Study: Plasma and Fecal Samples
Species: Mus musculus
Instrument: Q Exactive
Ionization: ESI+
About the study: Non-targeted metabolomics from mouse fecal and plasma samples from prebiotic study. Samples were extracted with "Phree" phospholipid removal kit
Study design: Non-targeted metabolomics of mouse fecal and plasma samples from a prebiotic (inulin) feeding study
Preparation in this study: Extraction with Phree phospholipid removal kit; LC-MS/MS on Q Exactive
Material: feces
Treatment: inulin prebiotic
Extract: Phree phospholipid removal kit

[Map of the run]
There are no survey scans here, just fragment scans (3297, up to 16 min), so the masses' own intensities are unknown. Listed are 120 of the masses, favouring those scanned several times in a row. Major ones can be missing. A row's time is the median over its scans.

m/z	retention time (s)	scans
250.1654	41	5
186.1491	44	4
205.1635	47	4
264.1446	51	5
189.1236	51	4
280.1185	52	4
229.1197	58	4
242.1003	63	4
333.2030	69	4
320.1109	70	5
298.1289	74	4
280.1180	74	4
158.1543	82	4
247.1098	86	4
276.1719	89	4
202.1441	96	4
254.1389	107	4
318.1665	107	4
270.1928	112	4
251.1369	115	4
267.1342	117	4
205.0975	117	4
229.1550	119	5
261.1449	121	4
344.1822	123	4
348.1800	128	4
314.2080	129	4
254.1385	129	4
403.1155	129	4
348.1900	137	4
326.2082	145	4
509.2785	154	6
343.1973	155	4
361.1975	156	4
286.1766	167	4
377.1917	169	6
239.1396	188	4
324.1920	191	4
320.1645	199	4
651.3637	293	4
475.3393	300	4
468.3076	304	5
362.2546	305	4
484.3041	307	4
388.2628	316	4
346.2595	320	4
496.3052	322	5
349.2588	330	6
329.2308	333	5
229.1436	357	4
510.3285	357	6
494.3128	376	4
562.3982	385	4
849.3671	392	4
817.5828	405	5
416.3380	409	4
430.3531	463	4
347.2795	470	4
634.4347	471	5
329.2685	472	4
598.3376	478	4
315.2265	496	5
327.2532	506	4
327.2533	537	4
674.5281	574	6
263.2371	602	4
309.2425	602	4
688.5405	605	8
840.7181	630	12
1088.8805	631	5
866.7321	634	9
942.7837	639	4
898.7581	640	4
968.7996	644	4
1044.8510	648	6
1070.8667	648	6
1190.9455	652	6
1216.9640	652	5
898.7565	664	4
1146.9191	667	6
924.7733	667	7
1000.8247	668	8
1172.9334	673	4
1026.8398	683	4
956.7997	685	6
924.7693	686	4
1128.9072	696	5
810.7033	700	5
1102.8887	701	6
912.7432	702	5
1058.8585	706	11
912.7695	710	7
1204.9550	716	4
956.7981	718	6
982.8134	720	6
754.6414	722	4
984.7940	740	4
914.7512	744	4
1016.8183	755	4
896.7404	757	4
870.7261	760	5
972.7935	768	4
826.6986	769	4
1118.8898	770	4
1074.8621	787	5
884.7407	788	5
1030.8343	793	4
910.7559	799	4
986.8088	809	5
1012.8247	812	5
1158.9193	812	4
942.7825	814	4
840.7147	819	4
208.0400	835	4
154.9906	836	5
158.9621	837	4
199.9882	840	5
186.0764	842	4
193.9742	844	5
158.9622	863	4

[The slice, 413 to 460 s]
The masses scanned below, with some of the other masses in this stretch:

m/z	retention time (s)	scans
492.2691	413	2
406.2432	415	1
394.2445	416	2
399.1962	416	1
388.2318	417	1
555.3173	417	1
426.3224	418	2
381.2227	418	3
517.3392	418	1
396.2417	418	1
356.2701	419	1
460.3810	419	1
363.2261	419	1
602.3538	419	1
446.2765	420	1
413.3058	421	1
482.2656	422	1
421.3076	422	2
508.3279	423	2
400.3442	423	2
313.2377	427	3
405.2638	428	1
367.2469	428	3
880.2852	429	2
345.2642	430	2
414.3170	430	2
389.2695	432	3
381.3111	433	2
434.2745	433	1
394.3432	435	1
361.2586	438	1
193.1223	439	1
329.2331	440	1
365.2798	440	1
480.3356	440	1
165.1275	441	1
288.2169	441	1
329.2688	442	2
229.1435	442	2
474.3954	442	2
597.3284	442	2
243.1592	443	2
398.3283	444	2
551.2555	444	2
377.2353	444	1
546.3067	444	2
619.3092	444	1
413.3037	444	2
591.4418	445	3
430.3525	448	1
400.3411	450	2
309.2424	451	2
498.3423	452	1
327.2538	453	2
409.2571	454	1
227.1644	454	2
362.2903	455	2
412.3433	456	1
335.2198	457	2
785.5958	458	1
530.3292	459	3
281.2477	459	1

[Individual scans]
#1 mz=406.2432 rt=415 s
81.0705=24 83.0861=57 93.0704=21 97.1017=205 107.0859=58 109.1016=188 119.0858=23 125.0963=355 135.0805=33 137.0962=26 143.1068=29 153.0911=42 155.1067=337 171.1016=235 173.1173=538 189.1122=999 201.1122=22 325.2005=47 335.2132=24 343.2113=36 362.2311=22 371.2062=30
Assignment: Likely formula C19H32O8 ([M+NH4]+, ion C19H36NO8+). Class: Fatty Acyls.
Structure candidates for C19H32O8 [M+NH4]+, most likely first: 20% 9-(8-carboxyoctanoyloxymethoxy)-9-oxononanoic acid, O=C(O)CCCCCCCC(=O)OCOC(=O)CCCCCCCC(=O)O | 3% O=C(O)CCCCCCCC(=O)OC(CCCCCCCC(=O)O)C(=O)O (in silico) | 77% none of these
Assigned peaks: m/z 83.0861 C6H11+ | m/z 97.1017 C7H13+ | m/z 107.0859 C8H11+ | m/z 109.1016 C8H13+ | m/z 125.0963 C8H13O+ | m/z 153.0911 C9H13O2+ | m/z 155.1067 C9H15O2+ | m/z 171.1016 C9H15O3+ | m/z 173.1173 C9H17O3+ | m/z 189.1122 C9H17O4+ | m/z 325.2005 C18H29O5+

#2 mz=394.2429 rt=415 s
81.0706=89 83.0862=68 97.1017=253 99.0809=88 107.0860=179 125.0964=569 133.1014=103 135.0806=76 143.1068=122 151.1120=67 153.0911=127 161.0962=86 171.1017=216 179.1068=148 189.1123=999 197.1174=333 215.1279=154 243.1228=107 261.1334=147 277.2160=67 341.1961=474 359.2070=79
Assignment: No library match. Tentative formulas, best first: C18H36NO8+, score 0.79. The first would be C18H32O8 as [M+NH4]+. Assuming C18H36NO8+: assigned ions: 359.2070 C18H31O7+, 341.1961 C18H29O6+, 261.1334 C12H21O6+, 215.1279 C11H19O4+, 197.1174 C11H17O3+, 189.1123 C9H17O4+, 179.1068 C11H15O2+, 171.1017 C9H15O3+, 161.0962 C11H13O+, 153.0911 C9H13O2+, 151.1120 C10H15O+, 143.1068 C8H15O2+, 135.0806 C9H11O+, 133.1014 C10H13+, 125.0964 C8H13O+, 107.0860 C8H11+, 99.0809 C6H11O+, 97.1017 C7H13+, 83.0862 C6H11+, 81.0706 C6H9+.

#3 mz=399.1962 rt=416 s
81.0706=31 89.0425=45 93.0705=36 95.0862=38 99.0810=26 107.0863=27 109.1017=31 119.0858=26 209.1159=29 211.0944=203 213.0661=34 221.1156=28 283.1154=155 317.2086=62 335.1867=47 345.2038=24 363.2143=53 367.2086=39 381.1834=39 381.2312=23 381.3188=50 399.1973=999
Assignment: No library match. Formula: undetermined. Small ions: 119.0858 C9H11+, 109.1017 C8H13+, 107.0863 C8H11+, 99.0810 C6H11O+, 95.0862 C7H11+, 93.0705 C7H9+, 81.0706 C6H9+.

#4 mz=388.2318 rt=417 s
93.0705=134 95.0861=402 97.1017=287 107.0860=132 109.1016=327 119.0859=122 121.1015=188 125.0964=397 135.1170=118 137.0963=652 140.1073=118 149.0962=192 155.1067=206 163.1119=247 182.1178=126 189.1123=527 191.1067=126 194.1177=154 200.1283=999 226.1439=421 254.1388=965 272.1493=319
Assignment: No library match. Tentative formulas, best first: C19H34NO7+, score 0.44. Small ions: 135.1170 C10H15+, 121.1015 C9H13+, 119.0859 C9H11+, 109.1016 C8H13+, 107.0860 C8H11+, 97.1017 C7H13+, 95.0861 C7H11+, 93.0705 C7H9+.

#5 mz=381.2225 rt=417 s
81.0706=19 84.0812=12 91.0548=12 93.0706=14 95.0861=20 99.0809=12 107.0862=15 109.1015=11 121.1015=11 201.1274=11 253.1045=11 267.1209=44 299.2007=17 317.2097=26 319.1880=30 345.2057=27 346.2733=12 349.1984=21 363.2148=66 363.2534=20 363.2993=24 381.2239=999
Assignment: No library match. Formula: undetermined. Small ions: 121.1015 C9H13+, 109.1015 C8H13+, 107.0862 C8H11+, 99.0809 C6H11O+, 95.0861 C7H11+, 93.0706 C7H9+, 91.0548 C7H7+, 84.0812 C5H10N+, 81.0706 C6H9+. Often a marker: 91.0548 (benzyl or tropylium), 84.0812 (lysine or pipecolate immonium); isomers are possible.

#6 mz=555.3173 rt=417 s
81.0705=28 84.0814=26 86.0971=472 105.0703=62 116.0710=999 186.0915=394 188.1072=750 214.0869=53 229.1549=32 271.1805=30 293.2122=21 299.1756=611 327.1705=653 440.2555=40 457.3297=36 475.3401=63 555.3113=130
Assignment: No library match. Formula: undetermined. Small ions: 116.0710 C5H10NO2+, 105.0703 C8H9+, 86.0971 C5H12N+. Often a marker: 86.0971 (leucine or isoleucine immonium); isomers are possible.

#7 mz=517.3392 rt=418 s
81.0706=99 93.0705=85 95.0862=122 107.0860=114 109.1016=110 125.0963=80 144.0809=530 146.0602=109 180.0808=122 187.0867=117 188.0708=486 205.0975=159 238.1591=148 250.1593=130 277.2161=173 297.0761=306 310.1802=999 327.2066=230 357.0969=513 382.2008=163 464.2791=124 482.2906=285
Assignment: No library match. Formula: undetermined. Small ions: 144.0809 C10H10N+, 109.1016 C8H13+, 107.0860 C8H11+, 95.0862 C7H11+, 93.0705 C7H9+, 81.0706 C6H9+.

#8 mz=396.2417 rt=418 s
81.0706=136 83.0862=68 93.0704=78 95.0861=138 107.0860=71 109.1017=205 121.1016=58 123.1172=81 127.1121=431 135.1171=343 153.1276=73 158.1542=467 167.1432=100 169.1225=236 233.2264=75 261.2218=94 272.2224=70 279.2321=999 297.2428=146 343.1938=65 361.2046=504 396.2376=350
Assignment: Best ion formula, uncertain: C18H38NO6S+.
Assigned peaks: m/z 81.0706 C6H9+ | m/z 83.0862 C6H11+ | m/z 93.0704 C7H9+ | m/z 95.0861 C7H11+ | m/z 107.0860 C8H11+ | m/z 109.1017 C8H13+ | m/z 121.1016 C9H13+ | m/z 123.1172 C9H15+ | m/z 127.1121 C8H15O+ | m/z 135.1171 C10H15+ | m/z 153.1276 C10H17O+ | m/z 158.1542 C9H20NO+ | m/z 167.1432 C11H19O+ | m/z 169.1225 C10H17O2+ | m/z 233.2264 C17H29+ | m/z 272.2224 C15H30NO3+ | m/z 297.2428 C18H33O3+ | m/z 343.1938 C18H31O4S+ (2 H2O + NH3 lost) | m/z 361.2046 C18H33O5S+ (H2O + NH3 lost) | m/z 396.2376 precursor

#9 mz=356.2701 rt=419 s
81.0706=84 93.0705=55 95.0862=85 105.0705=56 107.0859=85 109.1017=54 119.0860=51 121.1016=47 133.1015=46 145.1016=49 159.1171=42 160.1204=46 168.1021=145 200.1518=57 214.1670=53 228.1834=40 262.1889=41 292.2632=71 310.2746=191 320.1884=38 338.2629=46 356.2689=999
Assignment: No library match. Formula: undetermined. Small ions: 159.1171 C12H15+, 145.1016 C11H13+, 133.1015 C10H13+, 121.1016 C9H13+, 119.0860 C9H11+, 109.1017 C8H13+, 107.0859 C8H11+, 105.0705 C8H9+, 95.0862 C7H11+, 93.0705 C7H9+, 81.0706 C6H9+.

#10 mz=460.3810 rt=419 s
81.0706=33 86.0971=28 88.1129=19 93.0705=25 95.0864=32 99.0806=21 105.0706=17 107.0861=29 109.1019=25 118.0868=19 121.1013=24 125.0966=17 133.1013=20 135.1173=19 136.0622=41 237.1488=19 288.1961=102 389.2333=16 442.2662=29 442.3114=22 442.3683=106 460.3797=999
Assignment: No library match. Formula: undetermined. Small ions: 135.1173 C10H15+, 133.1013 C10H13+, 125.0966 C8H13O+, 121.1013 C9H13+, 118.0868 C5H12NO2+, 109.1019 C8H13+, 107.0861 C8H11+, 105.0706 C8H9+, 95.0864 C7H11+, 93.0705 C7H9+, 88.1129 C5H14N+, 86.0971 C5H12N+, 81.0706 C6H9+. Often a marker: 86.0971 (leucine or isoleucine immonium); isomers are possible.

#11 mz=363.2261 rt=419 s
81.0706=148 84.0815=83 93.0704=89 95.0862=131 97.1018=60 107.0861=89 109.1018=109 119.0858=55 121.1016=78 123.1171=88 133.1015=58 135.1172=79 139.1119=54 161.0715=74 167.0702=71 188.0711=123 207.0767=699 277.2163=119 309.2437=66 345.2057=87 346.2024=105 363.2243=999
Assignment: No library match. Tentative formulas, best first: C20H31N2O4+, score 0.80. The first would be C20H30N2O4 as [M+H]+. Assuming C20H31N2O4+: fragment formulas: 346.2024 C20H28NO4+, 277.2163 C18H29O2+, 207.0767 C10H11N2O3+, 188.0711 C11H10NO2+, 167.0702 C9H11O3+, 161.0715 C9H9N2O+, 139.1119 C9H15O+, 135.1172 C10H15+, 133.1015 C10H13+, 123.1171 C9H15+, 121.1016 C9H13+, 119.0858 C9H11+, 109.1018 C8H13+, 107.0861 C8H11+, 97.1018 C7H13+, 95.0862 C7H11+, 93.0704 C7H9+, 84.0815 C5H10N+, 81.0706 C6H9+.

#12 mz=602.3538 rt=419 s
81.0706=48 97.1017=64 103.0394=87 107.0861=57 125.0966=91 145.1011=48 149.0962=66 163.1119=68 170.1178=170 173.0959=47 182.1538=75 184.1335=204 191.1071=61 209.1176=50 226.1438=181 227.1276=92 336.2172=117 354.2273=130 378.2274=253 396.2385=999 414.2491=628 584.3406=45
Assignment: Best ion formula, uncertain: C30H52NO11+.
Assigned peaks: m/z 81.0706 C6H9+ | m/z 97.1017 C7H13+ | m/z 103.0394 C4H7O3+ | m/z 107.0861 C8H11+ | m/z 125.0966 C8H13O+ | m/z 145.1011 C11H13+ | m/z 149.0962 C10H13O+ | m/z 163.1119 C11H15O+ | m/z 170.1178 C9H16NO2+ | m/z 173.0959 C12H13O+ | m/z 182.1538 C11H20NO+ | m/z 184.1335 C10H18NO2+ | m/z 191.1071 C12H15O2+ | m/z 209.1176 C12H17O3+ | m/z 226.1438 C12H20NO3+ | m/z 227.1276 C12H19O4+ | m/z 336.2172 C19H30NO4+ | m/z 354.2273 C19H32NO5+ | m/z 378.2274 C21H32NO5+ | m/z 396.2385 C21H34NO6+ | m/z 414.2491 C21H36NO7+

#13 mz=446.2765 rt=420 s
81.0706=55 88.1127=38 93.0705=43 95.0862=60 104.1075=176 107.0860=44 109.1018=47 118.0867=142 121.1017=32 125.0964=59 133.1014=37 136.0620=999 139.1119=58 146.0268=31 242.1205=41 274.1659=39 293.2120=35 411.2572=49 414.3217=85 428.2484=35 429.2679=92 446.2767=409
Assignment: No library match. Formula: undetermined. Small ions: 118.0867 C5H12NO2+, 104.1075 C5H14NO+, 95.0862 C7H11+, 81.0706 C6H9+. Often a marker: 104.1075 (choline); isomers are possible.

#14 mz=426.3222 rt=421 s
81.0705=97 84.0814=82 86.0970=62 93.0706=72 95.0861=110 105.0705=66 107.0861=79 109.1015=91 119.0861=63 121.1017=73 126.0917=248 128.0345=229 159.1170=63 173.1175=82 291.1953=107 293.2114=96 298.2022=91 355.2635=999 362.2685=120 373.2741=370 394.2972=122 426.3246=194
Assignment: Composition C24H44NO5+; not identified further. Class: Steroids and steroid derivatives. A better scan would help confirm this.
Assigned peaks: m/z 81.0705 C6H9+ | m/z 93.0706 C7H9+ | m/z 95.0861 C7H11+ | m/z 105.0705 C8H9+ | m/z 107.0861 C8H11+ | m/z 109.1015 C8H13+ | m/z 119.0861 C9H11+ | m/z 121.1017 C9H13+ | m/z 159.1170 C12H15+ | m/z 173.1175 C9H17O3+ | m/z 293.2114 C18H29O3+ | m/z 298.2022 C16H28NO4+ | m/z 355.2635 C24H35O2+ | m/z 362.2685 C22H36NO3+ | m/z 373.2741 C24H37O3+ (2 H2O + NH3 lost) | m/z 394.2972 C23H40NO4+ (CH4O lost) | m/z 426.3246 precursor

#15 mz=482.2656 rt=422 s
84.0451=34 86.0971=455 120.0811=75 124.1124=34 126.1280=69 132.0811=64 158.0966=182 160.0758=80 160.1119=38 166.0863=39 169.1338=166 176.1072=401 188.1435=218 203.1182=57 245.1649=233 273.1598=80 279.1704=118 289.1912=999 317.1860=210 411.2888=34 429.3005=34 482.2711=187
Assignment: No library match. Tentative formulas, best first: C27H36N3O5+, score 0.23. Small ions: 158.0966 C11H12N+, 132.0811 C9H10N+, 126.1280 C8H16N+, 120.0811 C8H10N+, 86.0971 C5H12N+. Often a marker: 86.0971 (leucine or isoleucine immonium); isomers are possible.

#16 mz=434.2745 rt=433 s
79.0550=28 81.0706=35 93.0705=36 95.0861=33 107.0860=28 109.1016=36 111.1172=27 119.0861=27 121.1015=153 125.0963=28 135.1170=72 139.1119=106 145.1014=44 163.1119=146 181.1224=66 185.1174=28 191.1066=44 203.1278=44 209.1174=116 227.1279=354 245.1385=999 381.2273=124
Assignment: Likely formula C21H36O8 ([M+NH4]+, ion C21H40NO8+).
Assigned peaks: m/z 121.1015 C9H13+ | m/z 135.1170 C10H15+ | m/z 139.1119 C9H15O+ | m/z 145.1014 C11H13+ | m/z 163.1119 C11H15O+ | m/z 181.1224 C11H17O2+ | m/z 191.1066 C12H15O2+ | m/z 203.1278 C10H19O4+ | m/z 209.1174 C12H17O3+ | m/z 227.1279 C12H19O4+ | m/z 245.1385 C12H21O5+ | m/z 381.2273 C21H33O6+ (2 H2O + NH3 lost)

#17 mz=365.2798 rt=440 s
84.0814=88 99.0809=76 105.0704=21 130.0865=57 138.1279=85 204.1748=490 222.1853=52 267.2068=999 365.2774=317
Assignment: Likely formula C21H36N2O3 ([M+H]+, ion C21H37N2O3+). Class: Carboxylic acids and derivatives.
Assigned peaks: m/z 84.0814 C5H10N+ | m/z 99.0809 C6H11O+ | m/z 130.0865 C6H12NO2+ | m/z 138.1279 C9H16N+ | m/z 204.1748 C14H22N+ | m/z 222.1853 C14H24NO+ | m/z 267.2068 C15H27N2O2+ (C6H10O lost) | m/z 365.2774 precursor

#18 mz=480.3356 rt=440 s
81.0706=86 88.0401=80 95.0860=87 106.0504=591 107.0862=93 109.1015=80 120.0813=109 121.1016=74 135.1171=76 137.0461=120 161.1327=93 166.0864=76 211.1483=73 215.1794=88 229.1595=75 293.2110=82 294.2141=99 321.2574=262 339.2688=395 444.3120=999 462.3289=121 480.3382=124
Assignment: Likely formula C27H45NO6 ([M+H]+, ion C27H46NO6+). Class: Steroids and steroid derivatives.
Assigned peaks: m/z 81.0706 C6H9+ | m/z 88.0401 C3H6NO2+ | m/z 95.0860 C7H11+ | m/z 106.0504 C3H8NO3+ | m/z 107.0862 C8H11+ | m/z 109.1015 C8H13+ | m/z 120.0813 C8H10N+ | m/z 121.1016 C9H13+ | m/z 135.1171 C10H15+ | m/z 161.1327 C12H17+ | m/z 166.0864 C9H12NO2+ | m/z 211.1483 C16H19+ | m/z 215.1794 C16H23+ | m/z 229.1595 C16H21O+ | m/z 293.2110 C18H29O3+ | m/z 321.2574 C24H33+ | m/z 339.2688 C24H35O+ | m/z 444.3120 C27H42NO4+ (2 H2O lost) | m/z 480.3382 precursor

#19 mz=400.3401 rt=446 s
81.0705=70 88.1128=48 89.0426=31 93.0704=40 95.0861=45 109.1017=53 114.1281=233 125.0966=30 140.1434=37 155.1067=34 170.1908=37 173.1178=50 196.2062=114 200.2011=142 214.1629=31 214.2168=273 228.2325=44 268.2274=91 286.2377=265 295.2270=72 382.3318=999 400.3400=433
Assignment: Composition C23H46NO4+; not identified further.
Assigned peaks: m/z 81.0705 C6H9+ | m/z 88.1128 C5H14N+ | m/z 93.0704 C7H9+ | m/z 95.0861 C7H11+ | m/z 109.1017 C8H13+ | m/z 114.1281 C7H16N+ | m/z 173.1178 C9H17O3+ | m/z 196.2062 C13H26N+ | m/z 200.2011 C12H26NO+ | m/z 214.2168 C13H28NO+ | m/z 228.2325 C14H30NO+ | m/z 268.2274 C16H30NO2+ | m/z 286.2377 C16H32NO3+ | m/z 382.3318 C23H44NO3+ (H2O lost) | m/z 400.3400 precursor

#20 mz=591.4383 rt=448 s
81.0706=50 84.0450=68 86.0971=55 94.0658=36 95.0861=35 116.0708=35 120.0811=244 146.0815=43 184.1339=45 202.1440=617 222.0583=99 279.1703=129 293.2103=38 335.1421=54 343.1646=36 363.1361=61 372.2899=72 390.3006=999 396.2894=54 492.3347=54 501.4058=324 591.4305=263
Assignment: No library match. Tentative formulas, best first: C34H59N2O6+, score 0.62. Assuming C34H59N2O6+: assigned product ions: 501.4058 C31H53N2O3+, 492.3347 C28H46NO6+, 390.3006 C24H40NO3+, 372.2899 C24H38NO2+, 279.1703 C15H23N2O3+, 202.1440 C10H20NO3+, 184.1339 C10H18NO2+, 146.0815 C6H12NO3+, 120.0811 C8H10N+, 86.0971 C5H12N+, 84.0450 C4H6NO+, 81.0706 C6H9+.

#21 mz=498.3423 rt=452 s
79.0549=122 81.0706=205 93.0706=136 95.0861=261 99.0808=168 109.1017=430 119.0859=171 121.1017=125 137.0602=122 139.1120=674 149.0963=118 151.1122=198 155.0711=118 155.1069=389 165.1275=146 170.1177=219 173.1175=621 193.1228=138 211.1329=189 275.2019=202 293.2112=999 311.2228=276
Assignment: Best ion formula, uncertain: C27H48NO7+.
Assigned peaks: m/z 79.0549 C6H7+ | m/z 81.0706 C6H9+ | m/z 93.0706 C7H9+ | m/z 95.0861 C7H11+ | m/z 99.0808 C6H11O+ | m/z 109.1017 C8H13+ | m/z 119.0859 C9H11+ | m/z 121.1017 C9H13+ | m/z 137.0602 C8H9O2+ | m/z 139.1120 C9H15O+ | m/z 149.0963 C10H13O+ | m/z 151.1122 C10H15O+ | m/z 155.0711 C8H11O3+ | m/z 155.1069 C9H15O2+ | m/z 165.1275 C11H17O+ | m/z 170.1177 C9H16NO2+ | m/z 173.1175 C9H17O3+ | m/z 193.1228 C12H17O2+ | m/z 211.1329 C12H19O3+ | m/z 275.2019 C18H27O2+ | m/z 293.2112 C18H29O3+ | m/z 311.2228 C18H31O4+

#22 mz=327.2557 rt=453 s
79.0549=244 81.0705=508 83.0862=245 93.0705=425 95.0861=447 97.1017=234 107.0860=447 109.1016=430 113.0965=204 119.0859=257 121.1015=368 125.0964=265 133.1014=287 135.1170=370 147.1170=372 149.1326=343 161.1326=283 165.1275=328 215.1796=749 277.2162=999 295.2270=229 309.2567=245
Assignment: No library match. Formula: undetermined. Small ions: 149.1326 C11H17+, 135.1170 C10H15+, 121.1015 C9H13+, 119.0859 C9H11+, 113.0965 C7H13O+, 109.1016 C8H13+, 107.0860 C8H11+, 97.1017 C7H13+, 95.0861 C7H11+, 93.0705 C7H9+, 83.0862 C6H11+, 81.0705 C6H9+, 79.0549 C6H7+.

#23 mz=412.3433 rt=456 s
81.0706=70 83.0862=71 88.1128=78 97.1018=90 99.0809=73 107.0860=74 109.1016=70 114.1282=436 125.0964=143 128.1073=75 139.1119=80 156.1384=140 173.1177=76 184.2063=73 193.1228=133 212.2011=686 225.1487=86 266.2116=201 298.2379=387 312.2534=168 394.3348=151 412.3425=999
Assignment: The ion is best explained as C24H46NO4+.
Assigned peaks: m/z 81.0706 C6H9+ | m/z 83.0862 C6H11+ | m/z 88.1128 C5H14N+ | m/z 97.1018 C7H13+ | m/z 99.0809 C6H11O+ | m/z 107.0860 C8H11+ | m/z 109.1016 C8H13+ | m/z 114.1282 C7H16N+ | m/z 125.0964 C8H13O+ | m/z 128.1073 C7H14NO+ | m/z 139.1119 C9H15O+ | m/z 156.1384 C9H18NO+ | m/z 173.1177 C9H17O3+ | m/z 184.2063 C12H26N+ | m/z 193.1228 C12H17O2+ | m/z 212.2011 C13H26NO+ | m/z 225.1487 C13H21O3+ | m/z 266.2116 C16H28NO2+ | m/z 298.2379 C17H32NO3+ | m/z 312.2534 C18H34NO3+ | m/z 412.3425 precursor

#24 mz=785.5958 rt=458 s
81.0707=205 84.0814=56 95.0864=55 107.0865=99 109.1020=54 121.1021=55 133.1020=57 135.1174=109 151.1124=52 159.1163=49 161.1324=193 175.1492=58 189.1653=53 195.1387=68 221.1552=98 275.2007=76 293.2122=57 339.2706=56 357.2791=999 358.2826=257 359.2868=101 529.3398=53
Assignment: Composition C48H81O8+; not identified further. Class: Steroids and steroid derivatives.
Assigned peaks: m/z 81.0707 C6H9+ | m/z 95.0864 C7H11+ | m/z 107.0865 C8H11+ | m/z 109.1020 C8H13+ | m/z 121.1021 C9H13+ | m/z 133.1020 C10H13+ | m/z 135.1174 C10H15+ | m/z 151.1124 C10H15O+ | m/z 159.1163 C12H15+ | m/z 161.1324 C12H17+ | m/z 175.1492 C13H19+ | m/z 189.1653 C14H21+ | m/z 195.1387 C12H19O2+ | m/z 221.1552 C14H21O2+ | m/z 275.2007 C18H27O2+ | m/z 293.2122 C18H29O3+ | m/z 339.2706 C24H35O+ | m/z 357.2791 C24H37O2+

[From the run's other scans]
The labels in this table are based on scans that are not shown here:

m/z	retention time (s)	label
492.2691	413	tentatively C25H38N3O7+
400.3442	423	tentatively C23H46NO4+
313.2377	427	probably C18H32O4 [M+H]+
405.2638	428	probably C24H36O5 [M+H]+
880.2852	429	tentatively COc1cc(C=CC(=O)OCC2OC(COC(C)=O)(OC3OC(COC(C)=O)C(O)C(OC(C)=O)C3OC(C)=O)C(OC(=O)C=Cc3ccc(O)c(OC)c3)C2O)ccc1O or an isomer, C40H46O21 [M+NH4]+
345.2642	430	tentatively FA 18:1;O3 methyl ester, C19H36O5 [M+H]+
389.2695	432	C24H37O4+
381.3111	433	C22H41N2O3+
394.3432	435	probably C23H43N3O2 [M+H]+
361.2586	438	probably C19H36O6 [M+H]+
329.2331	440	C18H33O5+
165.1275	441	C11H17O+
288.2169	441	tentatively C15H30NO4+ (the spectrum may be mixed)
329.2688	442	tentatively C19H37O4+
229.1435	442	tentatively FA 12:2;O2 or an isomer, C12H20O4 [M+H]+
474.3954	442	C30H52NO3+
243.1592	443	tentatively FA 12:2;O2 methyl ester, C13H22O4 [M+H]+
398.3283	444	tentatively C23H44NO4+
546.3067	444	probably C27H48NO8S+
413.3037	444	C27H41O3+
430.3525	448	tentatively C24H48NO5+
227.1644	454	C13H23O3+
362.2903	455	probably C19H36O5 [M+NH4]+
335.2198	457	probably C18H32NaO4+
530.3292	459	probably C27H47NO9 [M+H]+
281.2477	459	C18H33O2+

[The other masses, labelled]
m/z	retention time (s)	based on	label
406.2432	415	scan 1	probably C19H32O8 [M+NH4]+
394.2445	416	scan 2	unlabelled
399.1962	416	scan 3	unlabelled
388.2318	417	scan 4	unlabelled
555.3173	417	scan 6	unlabelled
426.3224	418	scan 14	probably C24H44NO5+
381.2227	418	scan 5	unlabelled
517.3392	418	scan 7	unlabelled
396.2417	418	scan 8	tentatively C18H38NO6S+
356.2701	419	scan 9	unlabelled
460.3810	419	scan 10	unlabelled
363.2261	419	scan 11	unlabelled
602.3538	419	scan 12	tentatively C30H52NO11+
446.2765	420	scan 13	unlabelled
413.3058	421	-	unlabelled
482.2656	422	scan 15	unlabelled
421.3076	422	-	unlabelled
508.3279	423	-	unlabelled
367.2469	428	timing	probably [M+Na]+ of the molecule that gives 345.2642 (tentatively FA 18:1;O3 methyl ester)
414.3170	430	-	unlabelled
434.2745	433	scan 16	probably C21H36O8 [M+NH4]+
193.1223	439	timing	probably [M+H-2H2O]+ of the molecule that gives 229.1435 (tentatively FA 12:2;O2 or an isomer)
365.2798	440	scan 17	probably C21H36N2O3 [M+H]+
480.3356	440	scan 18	probably C27H45NO6 [M+H]+
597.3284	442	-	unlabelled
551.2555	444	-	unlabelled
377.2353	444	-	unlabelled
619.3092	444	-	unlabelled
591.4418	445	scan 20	unlabelled
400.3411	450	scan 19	C23H46NO4+
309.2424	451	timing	probably [M+H-2H2O]+ of the molecule that gives 362.2903 (C19H36O5)
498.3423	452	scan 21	tentatively C27H48NO7+
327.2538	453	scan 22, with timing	probably [M+H-H2O]+ of the molecule that gives 362.2903 (C19H36O5)
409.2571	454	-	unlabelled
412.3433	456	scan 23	C24H46NO4+
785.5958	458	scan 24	C48H81O8+

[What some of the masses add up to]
- At 430 s, 2 masses probably come from one molecule, tentatively FA 18:1;O3 methyl ester (C19H36O5): 345.2642 [M+H]+ and 367.2469 [M+Na]+.
- At 442 s, 2 masses probably come from one molecule, tentatively FA 12:2;O2 or an isomer (C12H20O4): 229.1435 [M+H]+ and 193.1223 [M+H-2H2O]+.
- At 455 s, 3 masses probably come from one molecule, C19H36O5: 362.2903 [M+NH4]+, 327.2538 [M+H-H2O]+ and 309.2424 [M+H-2H2O]+.